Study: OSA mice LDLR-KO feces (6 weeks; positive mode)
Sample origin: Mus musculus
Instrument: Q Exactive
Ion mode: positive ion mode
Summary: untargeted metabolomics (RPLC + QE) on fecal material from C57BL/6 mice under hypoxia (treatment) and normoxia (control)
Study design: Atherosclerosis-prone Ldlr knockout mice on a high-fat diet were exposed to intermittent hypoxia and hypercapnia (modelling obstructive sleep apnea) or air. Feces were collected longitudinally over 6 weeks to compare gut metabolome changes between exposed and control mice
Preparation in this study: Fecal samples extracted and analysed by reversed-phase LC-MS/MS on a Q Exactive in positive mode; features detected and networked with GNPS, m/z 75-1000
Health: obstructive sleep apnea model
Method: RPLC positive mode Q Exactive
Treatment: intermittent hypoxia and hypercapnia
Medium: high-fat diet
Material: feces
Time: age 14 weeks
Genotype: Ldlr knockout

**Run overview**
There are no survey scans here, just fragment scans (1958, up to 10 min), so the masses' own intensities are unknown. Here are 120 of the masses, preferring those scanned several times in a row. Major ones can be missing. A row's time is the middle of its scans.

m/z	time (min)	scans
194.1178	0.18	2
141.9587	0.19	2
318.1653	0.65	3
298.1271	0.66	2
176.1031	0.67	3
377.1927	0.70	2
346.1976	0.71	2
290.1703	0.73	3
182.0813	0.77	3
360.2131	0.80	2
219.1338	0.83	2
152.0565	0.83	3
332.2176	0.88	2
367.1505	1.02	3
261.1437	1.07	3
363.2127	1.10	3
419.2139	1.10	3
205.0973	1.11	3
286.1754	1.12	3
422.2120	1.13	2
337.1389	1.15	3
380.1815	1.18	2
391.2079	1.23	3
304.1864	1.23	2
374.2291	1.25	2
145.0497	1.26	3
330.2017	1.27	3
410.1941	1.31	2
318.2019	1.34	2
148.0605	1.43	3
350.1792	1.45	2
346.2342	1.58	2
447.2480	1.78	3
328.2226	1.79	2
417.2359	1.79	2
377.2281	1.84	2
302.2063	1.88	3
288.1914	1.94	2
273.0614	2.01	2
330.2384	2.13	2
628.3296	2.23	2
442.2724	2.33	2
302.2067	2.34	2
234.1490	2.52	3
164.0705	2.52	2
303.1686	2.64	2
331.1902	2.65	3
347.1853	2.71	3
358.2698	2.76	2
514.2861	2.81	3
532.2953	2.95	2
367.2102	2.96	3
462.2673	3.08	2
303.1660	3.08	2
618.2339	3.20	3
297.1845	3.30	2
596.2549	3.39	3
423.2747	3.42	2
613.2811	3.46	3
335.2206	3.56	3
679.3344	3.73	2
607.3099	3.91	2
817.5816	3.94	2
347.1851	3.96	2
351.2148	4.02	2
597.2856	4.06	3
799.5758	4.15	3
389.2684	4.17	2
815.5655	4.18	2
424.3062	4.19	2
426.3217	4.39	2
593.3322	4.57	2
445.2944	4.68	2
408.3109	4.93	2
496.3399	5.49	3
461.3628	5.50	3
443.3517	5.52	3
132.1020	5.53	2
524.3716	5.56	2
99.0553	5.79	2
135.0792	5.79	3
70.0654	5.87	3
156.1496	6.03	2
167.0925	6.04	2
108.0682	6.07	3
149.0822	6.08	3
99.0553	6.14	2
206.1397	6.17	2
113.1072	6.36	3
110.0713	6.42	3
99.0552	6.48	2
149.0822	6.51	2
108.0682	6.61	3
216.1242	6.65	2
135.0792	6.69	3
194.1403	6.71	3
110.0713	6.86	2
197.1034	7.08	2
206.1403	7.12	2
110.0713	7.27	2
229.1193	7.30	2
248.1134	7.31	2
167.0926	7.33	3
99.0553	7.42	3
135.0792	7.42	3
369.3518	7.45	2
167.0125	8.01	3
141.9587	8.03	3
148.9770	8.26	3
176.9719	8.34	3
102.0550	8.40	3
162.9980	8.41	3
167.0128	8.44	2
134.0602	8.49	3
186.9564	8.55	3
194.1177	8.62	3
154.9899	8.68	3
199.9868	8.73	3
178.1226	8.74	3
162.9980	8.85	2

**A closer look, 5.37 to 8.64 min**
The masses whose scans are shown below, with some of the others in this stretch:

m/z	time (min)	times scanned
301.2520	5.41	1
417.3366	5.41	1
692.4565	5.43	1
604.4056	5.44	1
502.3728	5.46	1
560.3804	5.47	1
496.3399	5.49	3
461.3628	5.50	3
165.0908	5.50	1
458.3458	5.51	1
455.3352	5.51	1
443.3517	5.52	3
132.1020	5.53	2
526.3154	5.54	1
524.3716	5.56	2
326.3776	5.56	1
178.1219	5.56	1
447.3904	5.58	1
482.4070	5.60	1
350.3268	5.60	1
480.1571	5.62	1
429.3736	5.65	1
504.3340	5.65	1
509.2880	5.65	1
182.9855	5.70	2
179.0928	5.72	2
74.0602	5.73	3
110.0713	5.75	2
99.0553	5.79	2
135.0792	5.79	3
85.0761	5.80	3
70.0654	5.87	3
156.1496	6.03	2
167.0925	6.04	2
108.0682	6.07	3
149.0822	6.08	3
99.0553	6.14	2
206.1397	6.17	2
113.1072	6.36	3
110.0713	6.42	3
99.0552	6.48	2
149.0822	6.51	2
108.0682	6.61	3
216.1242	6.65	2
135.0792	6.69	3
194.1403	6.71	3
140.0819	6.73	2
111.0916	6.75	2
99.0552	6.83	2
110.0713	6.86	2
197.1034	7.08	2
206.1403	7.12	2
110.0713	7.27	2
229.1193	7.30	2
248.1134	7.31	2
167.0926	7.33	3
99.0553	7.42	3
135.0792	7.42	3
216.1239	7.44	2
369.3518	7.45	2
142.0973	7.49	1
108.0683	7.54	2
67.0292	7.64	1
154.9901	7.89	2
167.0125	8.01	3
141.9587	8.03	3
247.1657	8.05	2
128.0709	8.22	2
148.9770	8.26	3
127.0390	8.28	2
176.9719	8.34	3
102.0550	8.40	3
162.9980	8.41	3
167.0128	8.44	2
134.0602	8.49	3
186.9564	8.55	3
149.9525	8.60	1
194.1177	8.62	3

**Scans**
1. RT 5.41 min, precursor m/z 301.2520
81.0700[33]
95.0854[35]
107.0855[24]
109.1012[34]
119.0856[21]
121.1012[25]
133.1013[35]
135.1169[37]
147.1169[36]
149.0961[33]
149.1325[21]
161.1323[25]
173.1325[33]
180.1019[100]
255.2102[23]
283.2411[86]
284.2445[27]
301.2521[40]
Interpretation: The ion is C21H33O+.
Peaks: 301.2521 precursor | 283.2411 C21H31+ (H2O lost) | 255.2102 C19H27+ (C2H6O lost) | 173.1325 C13H17+ (C8H16O lost) | 161.1323 C12H17+ (C9H16O lost) | 149.1325 C11H17+ (C10H16O lost) | 149.0961 C10H13O+ (C11H20 lost) | 147.1169 C11H15+ (C10H18O lost) | 135.1169 C10H15+ (C11H18O lost) | 133.1013 C10H13+ (C11H20O lost) | 121.1012 C9H13+ (C12H20O lost) | 119.0856 C9H11+ (C12H22O lost) | 109.1012 C8H13+ (C13H20O lost) | 107.0855 C8H11+ (C13H22O lost) | 95.0854 C7H11+ | 81.0700 C6H9+
Structure candidates, most likely first: 3alpha-hydroxy-5alpha-pregnan-20-one, CC(=O)C1CCC2C3CCC4CC(O)CCC4(C)C3CCC12C as [M+H-H2O]+ 0.16 | 5alpha-Pregn-2-en-20-one, CC(=O)C1CCC2C3CCC4CC=CCC4(C)C3CCC12C as [M+H]+ 0.04 | other 0.80

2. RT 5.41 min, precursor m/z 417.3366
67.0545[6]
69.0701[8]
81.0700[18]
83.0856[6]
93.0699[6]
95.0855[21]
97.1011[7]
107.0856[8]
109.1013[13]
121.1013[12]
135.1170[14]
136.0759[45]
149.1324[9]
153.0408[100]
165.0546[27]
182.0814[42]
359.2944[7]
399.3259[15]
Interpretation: The ion is C27H45O3+. Much of the strong signal is not assigned to this ion.

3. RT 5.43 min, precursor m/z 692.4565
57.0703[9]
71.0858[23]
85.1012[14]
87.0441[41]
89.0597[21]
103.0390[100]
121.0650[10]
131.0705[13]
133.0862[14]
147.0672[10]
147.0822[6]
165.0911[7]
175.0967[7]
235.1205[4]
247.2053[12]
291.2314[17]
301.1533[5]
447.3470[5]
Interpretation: Tentatively CCCCCCCCCc1ccc(OCCOCCOCCOCCOCCOCCOCCOCCOCCOCC(=O)O)cc1 or a related isomer (C35H62O12, [M+NH4]+).
Peaks: 291.2314 C19H31O2+ | 247.2053 C17H27O+ | 175.0967 C8H15O4+ | 165.0911 C10H13O2+ | 133.0862 C6H13O3+ | 131.0705 C6H11O3+ | 121.0650 C8H9O+ | 103.0390 C4H7O3+ | 89.0597 C4H9O2+ | 87.0441 C4H7O2+ | 85.1012 C6H13+ | 71.0858 C5H11+ | 57.0703 C4H9+
Structure candidates for C35H62O12 [M+NH4]+, most likely first: CCCCCCCCCc1ccc(OCCOCCOCCOCCOCCOCCOCCOCCOCCOCC(=O)O)cc1 0.42 | CCC(C)CCC(CC)c1ccc(OCCOCCOCCOCCOCCOCCOCCOCCOCCOCC(=O)O)cc1 0.06 | other 0.52

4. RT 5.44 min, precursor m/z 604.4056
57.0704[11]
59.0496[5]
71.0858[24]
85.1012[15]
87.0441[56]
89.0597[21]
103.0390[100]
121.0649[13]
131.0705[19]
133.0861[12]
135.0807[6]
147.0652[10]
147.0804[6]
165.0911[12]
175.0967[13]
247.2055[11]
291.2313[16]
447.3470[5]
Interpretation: Tentatively CCCCCCCCCc1ccc(OCCOCCOCCOCCOCCOCCOCCOCC(=O)O)cc1 or a related isomer (C31H54O10, [M+NH4]+). Class: Phenol ethers.
Peaks: 447.3470 C28H47O4+ | 291.2313 C19H31O2+ | 247.2055 C17H27O+ | 175.0967 C8H15O4+ | 165.0911 C10H13O2+ | 147.0804 C10H11O+ | 147.0652 C6H11O4+ | 135.0807 C9H11O+ | 133.0861 C6H13O3+ | 131.0705 C6H11O3+ | 121.0649 C8H9O+ | 103.0390 C4H7O3+ | 89.0597 C4H9O2+ | 87.0441 C4H7O2+ | 85.1012 C6H13+ | 71.0858 C5H11+ | 59.0496 C3H7O+ | 57.0704 C4H9+
Structure candidates for C31H54O10 [M+NH4]+, most likely first: CCCCCCCCCc1ccc(OCCOCCOCCOCCOCCOCCOCCOCC(=O)O)cc1 0.39 | CCC(C)CCC(CC)c1ccc(OCCOCCOCCOCCOCCOCCOCCOCC(=O)O)cc1 0.05 | CCCCCCC(C)(C)c1ccc(OCCOCCOCCOCCOCCOCCOCCOCC(=O)O)cc1 (in silico) 0.03 | other 0.53

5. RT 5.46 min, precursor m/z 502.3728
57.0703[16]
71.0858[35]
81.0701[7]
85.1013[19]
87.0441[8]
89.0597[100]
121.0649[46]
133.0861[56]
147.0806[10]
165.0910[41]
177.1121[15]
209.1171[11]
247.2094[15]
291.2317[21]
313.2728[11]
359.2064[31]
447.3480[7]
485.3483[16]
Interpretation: Likely formula C27H48O7 ([M+NH4]+, ion C27H52NO7+). Class: Benzene and substituted derivatives.
Peaks: 485.3483 C27H49O7+ (NH3 lost) | 359.2064 C18H31O7+ (C9H21N lost) | 313.2728 C19H37O3+ (C8H15NO4 lost) | 209.1171 C12H17O3+ | 165.0910 C10H13O2+ | 147.0806 C10H11O+ | 121.0649 C8H9O+ | 87.0441 C4H7O2+ | 85.1013 C6H13+ | 81.0701 C6H9+ | 71.0858 C5H11+ | 57.0703 C4H9+
Structure candidates for C27H48O7 [M+NH4]+, most likely first: CCCCCCC(C)(C)c1ccc(OCCOCCOCCOCCOCCOCCO)cc1 0.21 | CCCCCCCCCc1ccc(OCCOCCOCCOCCOCCOCCO)cc1 0.14 | other 0.65

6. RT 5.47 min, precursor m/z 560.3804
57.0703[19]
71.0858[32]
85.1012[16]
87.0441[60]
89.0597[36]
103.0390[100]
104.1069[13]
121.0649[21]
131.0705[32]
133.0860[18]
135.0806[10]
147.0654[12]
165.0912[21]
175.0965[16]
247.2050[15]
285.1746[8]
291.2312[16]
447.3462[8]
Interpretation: Tentatively CCCCCCCCCc1ccc(OCCOCCOCCOCCOCCOCCOCC(=O)O)cc1 or a related isomer (C29H50O9, [M+NH4]+).
Peaks: 447.3462 C28H47O4+ | 291.2312 C19H31O2+ | 247.2050 C17H27O+ | 175.0965 C8H15O4+ | 165.0912 C10H13O2+ | 147.0654 C6H11O4+ | 135.0806 C9H11O+ | 133.0860 C6H13O3+ | 131.0705 C6H11O3+ | 121.0649 C8H9O+ | 103.0390 C4H7O3+ | 89.0597 C4H9O2+ | 87.0441 C4H7O2+ | 85.1012 C6H13+ | 71.0858 C5H11+ | 57.0703 C4H9+
Structure candidates for C29H50O9 [M+NH4]+, most likely first: CCCCCCCCCc1ccc(OCCOCCOCCOCCOCCOCCOCC(=O)O)cc1 0.36 | CCC(C)CCC(CC)c1ccc(OCCOCCOCCOCCOCCOCCOCC(=O)O)cc1 0.08 | other 0.56

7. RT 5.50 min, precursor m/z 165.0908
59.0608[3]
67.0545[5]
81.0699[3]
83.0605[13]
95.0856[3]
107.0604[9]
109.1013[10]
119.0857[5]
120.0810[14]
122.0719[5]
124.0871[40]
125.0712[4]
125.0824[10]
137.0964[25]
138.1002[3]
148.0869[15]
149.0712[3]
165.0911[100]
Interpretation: Mass differences fit CO to 137.0964, CH2O2 to 119.0857. By mass alone: 120.0810 C8H10N+, 119.0857 C9H11+, 109.1013 C8H13+, 107.0604 C6H7N2+, 95.0856 C7H11+, 81.0699 C6H9+, 67.0545 C5H7+, 59.0608 C2H7N2+. Often a marker: 120.0810 (phenylalanine immonium); isomers are possible.

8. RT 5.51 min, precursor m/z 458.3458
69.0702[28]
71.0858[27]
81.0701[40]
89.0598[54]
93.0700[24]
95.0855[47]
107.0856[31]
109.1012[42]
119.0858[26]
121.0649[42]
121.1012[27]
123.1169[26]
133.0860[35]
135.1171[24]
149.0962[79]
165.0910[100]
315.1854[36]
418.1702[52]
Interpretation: Likely formula C25H44O6 ([M+NH4]+, ion C25H48NO6+). A better scan would help confirm this.
Peaks: 165.0910 C10H13O2+ | 149.0962 C10H13O+ | 135.1171 C10H15+ | 123.1169 C9H15+ | 121.1012 C9H13+ | 121.0649 C8H9O+ | 119.0858 C9H11+ | 109.1012 C8H13+ | 107.0856 C8H11+ | 95.0855 C7H11+ | 93.0700 C7H9+ | 81.0701 C6H9+ | 71.0858 C5H11+ | 69.0702 C5H9+
Structure candidates for C25H44O6 [M+NH4]+, most likely first: CCCCCCC(C)(C)c1ccc(OCCOCCOCCOCCOCCO)cc1 0.13 | CCCCCCCCCc1ccc(OCCOCCOCCOCCOCCO)cc1 0.11 | other 0.76

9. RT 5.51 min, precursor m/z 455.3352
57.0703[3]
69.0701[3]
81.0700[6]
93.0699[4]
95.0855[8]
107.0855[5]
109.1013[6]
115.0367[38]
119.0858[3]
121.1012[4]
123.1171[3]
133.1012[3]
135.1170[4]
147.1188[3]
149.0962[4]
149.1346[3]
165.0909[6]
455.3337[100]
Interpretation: Ion formula probably C24H48NaO6+. A better scan would help confirm this.
Peaks: 455.3337 precursor | 165.0909 C10H13O2+ | 149.0962 C10H13O+ | 135.1170 C10H15+ | 133.1012 C10H13+ | 123.1171 C9H15+ | 121.1012 C9H13+ | 119.0858 C9H11+ | 115.0367 C3H8NaO3+ | 109.1013 C8H13+ | 107.0855 C8H11+ | 95.0855 C7H11+ | 93.0699 C7H9+ | 81.0700 C6H9+ | 69.0701 C5H9+ | 57.0703 C4H9+

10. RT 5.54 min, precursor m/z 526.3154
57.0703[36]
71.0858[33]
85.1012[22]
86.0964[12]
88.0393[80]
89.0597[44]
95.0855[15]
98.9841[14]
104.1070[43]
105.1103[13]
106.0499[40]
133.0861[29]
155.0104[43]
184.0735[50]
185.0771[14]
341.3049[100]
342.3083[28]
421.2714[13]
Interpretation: A weak lead: LPS 18:0, C24H48NO9P, [M+H]+.
Peaks: 421.2714 C21H42O6P+ (C3H7NO3 lost) | 341.3049 C21H41O3+ (C3H8NO6P lost) | 184.0735 C5H15NO4P+ | 155.0104 C3H8O5P+ | 133.0861 C6H13O3+ | 106.0499 C3H8NO3+ | 104.1070 C5H14NO+ | 98.9841 H4O4P+ | 95.0855 C7H11+ | 89.0597 C4H9O2+ | 88.0393 C3H6NO2+ | 86.0964 C5H12N+ | 85.1012 C6H13+ | 71.0858 C5H11+ | 57.0703 C4H9+

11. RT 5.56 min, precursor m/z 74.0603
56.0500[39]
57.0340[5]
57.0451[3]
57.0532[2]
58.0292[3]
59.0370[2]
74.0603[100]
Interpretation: Likely formula C3H7NO ([M+H]+, ion C3H8NO+).
Peaks: 74.0603 precursor | 58.0292 C2H4NO+ (CH4 lost) | 57.0340 C3H5O+ (NH3 lost) | 56.0500 C3H6N+ (H2O lost)
Structure candidates for C3H7NO [M+H]+, most likely first: Aminoacetone, CC(=O)CN 0.42 | Acetone oxime, CC(C)=NO 0.06 | N-Methylacetamide, CNC(C)=O 0.03 | 3-Aminopropanal, NCCC=O 0.03 | other 0.46

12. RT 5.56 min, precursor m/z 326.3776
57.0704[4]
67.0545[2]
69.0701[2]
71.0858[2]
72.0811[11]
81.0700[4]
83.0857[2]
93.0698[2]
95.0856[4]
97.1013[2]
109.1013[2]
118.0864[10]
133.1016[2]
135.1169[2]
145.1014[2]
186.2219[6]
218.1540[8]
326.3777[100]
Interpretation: Ion formula probably C22H48N+. A better scan would help confirm this.

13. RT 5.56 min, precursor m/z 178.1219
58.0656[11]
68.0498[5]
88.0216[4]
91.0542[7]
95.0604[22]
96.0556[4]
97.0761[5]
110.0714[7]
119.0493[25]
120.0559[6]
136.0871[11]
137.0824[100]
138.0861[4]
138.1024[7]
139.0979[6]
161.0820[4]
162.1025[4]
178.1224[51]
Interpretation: The ion is C11H16NO+. A better scan would help confirm this.

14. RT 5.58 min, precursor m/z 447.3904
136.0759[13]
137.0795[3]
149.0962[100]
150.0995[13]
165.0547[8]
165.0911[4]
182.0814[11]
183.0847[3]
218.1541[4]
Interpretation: Formula candidates: C23H51N4O4+, score 0.08.

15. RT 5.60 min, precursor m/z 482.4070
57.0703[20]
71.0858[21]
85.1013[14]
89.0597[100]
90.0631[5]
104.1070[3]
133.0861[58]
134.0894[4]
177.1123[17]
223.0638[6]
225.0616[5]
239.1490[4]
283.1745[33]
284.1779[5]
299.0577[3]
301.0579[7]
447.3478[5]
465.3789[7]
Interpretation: Likely formula C25H52O7 ([M+NH4]+, ion C25H56NO7+). Class: Organooxygen compounds.
Peaks: 465.3789 C25H53O7+ (NH3 lost) | 283.1745 C12H27O7+ (C13H29N lost) | 85.1013 C6H13+ | 71.0858 C5H11+ | 57.0703 C4H9+
Structure candidates for C25H52O7 [M+NH4]+, most likely first: CCCCCCCCCCCCCOCCOCCOCCOCCOCCOCCO 0.28 | CCCCCCCCCCCC(C)OCCOCCOCCOCCOCCOCCO (in silico) 0.06 | other 0.66

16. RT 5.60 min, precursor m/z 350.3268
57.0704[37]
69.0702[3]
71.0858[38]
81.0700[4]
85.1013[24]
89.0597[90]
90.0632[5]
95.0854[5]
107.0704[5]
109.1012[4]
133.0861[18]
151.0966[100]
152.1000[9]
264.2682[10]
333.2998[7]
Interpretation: Tentatively 2-[2-(2-tridecoxyethoxy)ethoxy]ethanol, CCCCCCCCCCCCCOCCOCCOCCO or a related isomer (C19H40O4, [M+NH4]+). Class: Organooxygen compounds.
Peaks: 333.2998 C19H41O4+ (NH3 lost) | 264.2682 C18H34N+ | 151.0966 C6H15O4+ (C13H29N lost) | 107.0704 C4H11O3+ | 95.0854 C7H11+ | 85.1013 C6H13+ | 81.0700 C6H9+ | 71.0858 C5H11+ | 57.0704 C4H9+

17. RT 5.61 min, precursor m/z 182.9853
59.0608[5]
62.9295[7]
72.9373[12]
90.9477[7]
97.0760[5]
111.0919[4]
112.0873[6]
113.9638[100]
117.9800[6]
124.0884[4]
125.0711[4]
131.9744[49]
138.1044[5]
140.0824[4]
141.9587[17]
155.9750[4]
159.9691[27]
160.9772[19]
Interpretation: Reads as inorganic or metal-containing ion.

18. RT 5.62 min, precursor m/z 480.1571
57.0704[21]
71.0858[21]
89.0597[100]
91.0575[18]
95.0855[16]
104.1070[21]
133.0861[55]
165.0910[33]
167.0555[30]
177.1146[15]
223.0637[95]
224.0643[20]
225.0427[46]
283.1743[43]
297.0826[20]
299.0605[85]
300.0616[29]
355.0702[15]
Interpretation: By mass alone: 104.1070 C5H14NO+, 95.0855 C7H11+, 89.0597 C4H9O2+, 71.0858 C5H11+, 57.0704 C4H9+. Often a marker: 104.1070 (choline), 89.0597 (polyethylene glycol unit); isomers are possible.

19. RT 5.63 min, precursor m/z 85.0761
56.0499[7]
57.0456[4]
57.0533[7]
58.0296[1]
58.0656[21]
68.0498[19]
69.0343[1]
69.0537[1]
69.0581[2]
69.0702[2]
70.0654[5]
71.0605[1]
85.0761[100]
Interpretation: Likely formula C4H8N2 ([M+H]+, ion C4H9N2+).
Peaks: 85.0761 precursor | 71.0605 C3H7N2+ (CH2 lost) | 68.0498 C4H6N+ (NH3 lost) | 58.0656 C3H8N+ (HCN lost) | 57.0456 C2H5N2+ (C2H4 lost) | 56.0499 C3H6N+ (CH3N lost)

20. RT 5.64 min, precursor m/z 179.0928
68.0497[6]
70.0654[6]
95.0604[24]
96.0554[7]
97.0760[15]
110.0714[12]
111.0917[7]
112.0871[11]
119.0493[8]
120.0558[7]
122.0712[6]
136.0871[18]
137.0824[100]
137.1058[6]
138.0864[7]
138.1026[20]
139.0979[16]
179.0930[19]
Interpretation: Likely formula C8H10N4O ([M+H]+, ion C8H11N4O+).
Peaks: 179.0930 precursor | 137.0824 C6H9N4+ (C2H2O lost) | 136.0871 C7H10N3+ (HNCO lost) | 122.0712 C6H8N3+ (C2H3NO lost) | 120.0558 C6H6N3+ (C2H5NO lost) | 112.0871 C5H10N3+ (C3HNO lost) | 111.0917 C6H11N2+ (C2N2O lost) | 110.0714 C5H8N3+ (C3H3NO lost) | 97.0760 C5H9N2+ (C3H2N2O lost) | 96.0554 C4H6N3+ (C4H5NO lost) | 95.0604 C5H7N2+ (C3H4N2O lost) | 70.0654 C4H8N+ (C4H3N3O lost) | 68.0497 C4H6N+ (C4H5N3O lost)

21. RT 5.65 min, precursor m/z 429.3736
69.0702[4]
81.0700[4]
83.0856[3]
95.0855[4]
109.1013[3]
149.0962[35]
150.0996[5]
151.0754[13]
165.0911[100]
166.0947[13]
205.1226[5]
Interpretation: Likely formula C29H48O2 ([M+H]+, ion C29H49O2+). Class: Prenol lipids.
Peaks: 205.1226 C13H17O2+ | 165.0911 C10H13O2+ | 151.0754 C9H11O2+ | 149.0962 C10H13O+ | 95.0855 C7H11+
Structure candidates for C29H48O2 [M+H]+, most likely first: Cc1c(C)c2c(c(C)c1O)CCC(C)(C=CCC(C)CCCC(C)CCCC(C)C)O2 0.29 | CCCCCCCCCCCCCC=CCC1(C)CCc2c(C)c(O)c(C)c(C)c2O1 0.03 | C=C(C)C(CCC(C)CCCC(C)C)CCC1(C)CCc2c(C)c(O)c(C)c(C)c2O1 0.03 | other 0.65

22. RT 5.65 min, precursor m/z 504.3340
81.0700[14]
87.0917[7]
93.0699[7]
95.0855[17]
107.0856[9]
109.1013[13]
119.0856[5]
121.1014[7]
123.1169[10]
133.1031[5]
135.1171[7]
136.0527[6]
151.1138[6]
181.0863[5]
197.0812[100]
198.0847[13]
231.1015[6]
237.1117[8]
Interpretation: Likely formula C29H42O6 ([M+NH4]+, ion C29H46NO6+).
Peaks: 237.1117 C13H17O4+ | 231.1015 C14H15O3+ | 197.0812 C10H13O4+ | 181.0863 C10H13O3+ | 135.1171 C10H15+ | 123.1169 C9H15+ | 121.1014 C9H13+ | 119.0856 C9H11+ | 109.1013 C8H13+ | 107.0856 C8H11+ | 95.0855 C7H11+ | 93.0699 C7H9+ | 81.0700 C6H9+

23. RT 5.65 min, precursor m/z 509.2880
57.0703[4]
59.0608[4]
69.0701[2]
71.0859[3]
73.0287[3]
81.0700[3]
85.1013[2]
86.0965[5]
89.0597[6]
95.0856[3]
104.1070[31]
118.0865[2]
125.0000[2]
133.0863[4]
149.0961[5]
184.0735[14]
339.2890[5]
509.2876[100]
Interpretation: Appears at about the same time as scan 22, and the two masses fit one molecule, C29H42O6, as [M+NH4]+ there and [M+Na]+ here. From this scan alone: By mass alone: 133.0863 C6H13O3+, 118.0865 C5H12NO2+, 104.1070 C5H14NO+, 95.0856 C7H11+, 89.0597 C4H9O2+, 86.0965 C5H12N+, 85.1013 C6H13+, 81.0700 C6H9+, 73.0287 C3H5O2+, 71.0859 C5H11+, 69.0701 C5H9+, 59.0608 C2H7N2+, 57.0703 C4H9+. Often a marker: 104.1070 (choline), 89.0597 (polyethylene glycol unit); isomers are possible.

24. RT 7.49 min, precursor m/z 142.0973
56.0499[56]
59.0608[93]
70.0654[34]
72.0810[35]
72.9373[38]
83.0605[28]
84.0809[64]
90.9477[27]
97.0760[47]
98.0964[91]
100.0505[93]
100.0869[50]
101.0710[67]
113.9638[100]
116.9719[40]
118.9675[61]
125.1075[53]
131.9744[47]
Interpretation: The ion is C6H12N3O+.
Peaks: 101.0710 C4H9N2O+ (C2H3N lost) | 100.0869 C4H10N3+ (C2H2O lost) | 100.0505 C3H6N3O+ (C3H6 lost) | 97.0760 C5H9N2+ (CH3NO lost) | 84.0809 C5H10N+ (CH2N2O lost) | 83.0605 C4H7N2+ (C2H5NO lost) | 72.0810 C4H10N+ (C2H2N2O lost) | 70.0654 C4H8N+ (C2H4N2O lost) | 59.0608 C2H7N2+ (C4H5NO lost) | 56.0499 C3H6N+ (C3H6N2O lost)

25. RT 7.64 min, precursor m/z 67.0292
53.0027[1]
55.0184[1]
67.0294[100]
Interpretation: The ion is C3H3N2+. May be an in-source fragment.

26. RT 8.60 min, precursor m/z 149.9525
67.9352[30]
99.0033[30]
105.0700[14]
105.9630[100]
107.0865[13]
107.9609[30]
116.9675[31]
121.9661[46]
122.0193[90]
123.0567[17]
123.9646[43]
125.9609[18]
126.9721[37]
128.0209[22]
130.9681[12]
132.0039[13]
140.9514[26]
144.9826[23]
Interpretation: Reads as inorganic or metal-containing ion.

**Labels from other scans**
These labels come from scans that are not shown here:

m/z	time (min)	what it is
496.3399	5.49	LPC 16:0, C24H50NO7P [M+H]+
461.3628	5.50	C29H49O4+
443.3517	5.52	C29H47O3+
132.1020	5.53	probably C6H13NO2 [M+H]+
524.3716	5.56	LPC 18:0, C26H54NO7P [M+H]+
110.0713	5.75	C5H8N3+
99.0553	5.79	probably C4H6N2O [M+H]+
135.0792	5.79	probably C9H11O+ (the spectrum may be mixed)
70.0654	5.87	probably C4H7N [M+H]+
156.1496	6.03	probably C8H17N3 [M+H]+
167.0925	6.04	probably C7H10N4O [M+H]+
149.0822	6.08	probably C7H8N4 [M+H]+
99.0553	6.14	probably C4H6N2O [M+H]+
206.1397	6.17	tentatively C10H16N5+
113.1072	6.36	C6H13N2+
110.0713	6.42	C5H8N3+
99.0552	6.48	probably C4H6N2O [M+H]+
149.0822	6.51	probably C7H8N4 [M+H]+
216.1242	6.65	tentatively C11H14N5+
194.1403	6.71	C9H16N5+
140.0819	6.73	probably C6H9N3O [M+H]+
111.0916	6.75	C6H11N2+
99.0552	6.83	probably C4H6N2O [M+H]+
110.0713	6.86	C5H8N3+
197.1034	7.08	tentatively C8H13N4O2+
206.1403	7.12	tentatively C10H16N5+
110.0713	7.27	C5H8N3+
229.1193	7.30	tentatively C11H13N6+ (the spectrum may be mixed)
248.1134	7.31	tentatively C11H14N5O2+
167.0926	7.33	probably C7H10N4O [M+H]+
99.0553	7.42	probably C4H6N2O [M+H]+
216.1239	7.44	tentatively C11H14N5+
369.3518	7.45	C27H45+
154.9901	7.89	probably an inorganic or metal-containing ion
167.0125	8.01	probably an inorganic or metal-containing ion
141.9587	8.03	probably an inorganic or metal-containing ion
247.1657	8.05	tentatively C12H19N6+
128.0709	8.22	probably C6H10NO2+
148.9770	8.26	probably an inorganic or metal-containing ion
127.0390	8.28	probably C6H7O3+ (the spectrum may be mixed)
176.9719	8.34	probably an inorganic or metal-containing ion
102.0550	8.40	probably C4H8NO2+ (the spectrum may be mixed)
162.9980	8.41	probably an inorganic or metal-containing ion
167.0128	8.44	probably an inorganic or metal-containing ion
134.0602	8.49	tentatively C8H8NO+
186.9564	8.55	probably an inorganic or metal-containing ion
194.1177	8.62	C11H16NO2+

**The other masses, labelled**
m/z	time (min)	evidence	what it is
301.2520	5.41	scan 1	C21H33O+
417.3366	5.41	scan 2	probably C27H45O3+ (the spectrum may be mixed)
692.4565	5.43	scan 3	tentatively CCCCCCCCCc1ccc(OCCOCCOCCOCCOCCOCCOCCOCCOCCOCC(=O)O)cc1 or an isomer, C35H62O12 [M+NH4]+, usually a lab contaminant
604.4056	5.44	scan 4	tentatively CCCCCCCCCc1ccc(OCCOCCOCCOCCOCCOCCOCCOCC(=O)O)cc1 or an isomer, C31H54O10 [M+NH4]+, usually a lab contaminant
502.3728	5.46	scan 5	probably C27H48O7 [M+NH4]+
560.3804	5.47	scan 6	tentatively CCCCCCCCCc1ccc(OCCOCCOCCOCCOCCOCCOCC(=O)O)cc1 or an isomer, C29H50O9 [M+NH4]+, usually a lab contaminant
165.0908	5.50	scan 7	unlabelled
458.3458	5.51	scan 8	probably C25H44O6 [M+NH4]+
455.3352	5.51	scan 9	tentatively C24H48NaO6+
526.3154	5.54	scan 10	tentatively LPS 18:0, C24H48NO9P [M+H]+
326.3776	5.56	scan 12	tentatively C22H48N+
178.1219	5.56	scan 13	probably C11H16NO+
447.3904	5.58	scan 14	unlabelled
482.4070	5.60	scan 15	probably C25H52O7 [M+NH4]+
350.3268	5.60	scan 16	tentatively 2-[2-(2-tridecoxyethoxy)ethoxy]ethanol or an isomer, C19H40O4 [M+NH4]+, usually a lab contaminant
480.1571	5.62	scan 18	unlabelled
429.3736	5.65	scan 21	probably C29H48O2 [M+H]+
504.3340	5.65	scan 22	probably C29H42O6 [M+NH4]+
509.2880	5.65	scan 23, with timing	probably [M+Na]+ of the molecule that gives 504.3340 (C29H42O6)
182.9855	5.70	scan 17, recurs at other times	probably an inorganic or metal-containing ion (perhaps background, or a peak's tail)
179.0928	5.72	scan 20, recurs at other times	probably C8H10N4O [M+H]+ (perhaps background, or a peak's tail)
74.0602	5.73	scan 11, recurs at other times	probably C3H7NO [M+H]+ (perhaps background, or a peak's tail)
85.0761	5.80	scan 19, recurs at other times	probably C4H8N2 [M+H]+ (perhaps background, or a peak's tail)
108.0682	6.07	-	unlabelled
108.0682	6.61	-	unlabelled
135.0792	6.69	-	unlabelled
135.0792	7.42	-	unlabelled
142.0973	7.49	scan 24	C6H12N3O+
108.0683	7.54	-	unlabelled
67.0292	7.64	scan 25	probably C3H3N2+
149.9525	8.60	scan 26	probably an inorganic or metal-containing ion

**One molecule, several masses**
- At 5.65 min, 2 masses probably come from one molecule, C29H42O6: 504.3340 [M+NH4]+ and 509.2880 [M+Na]+.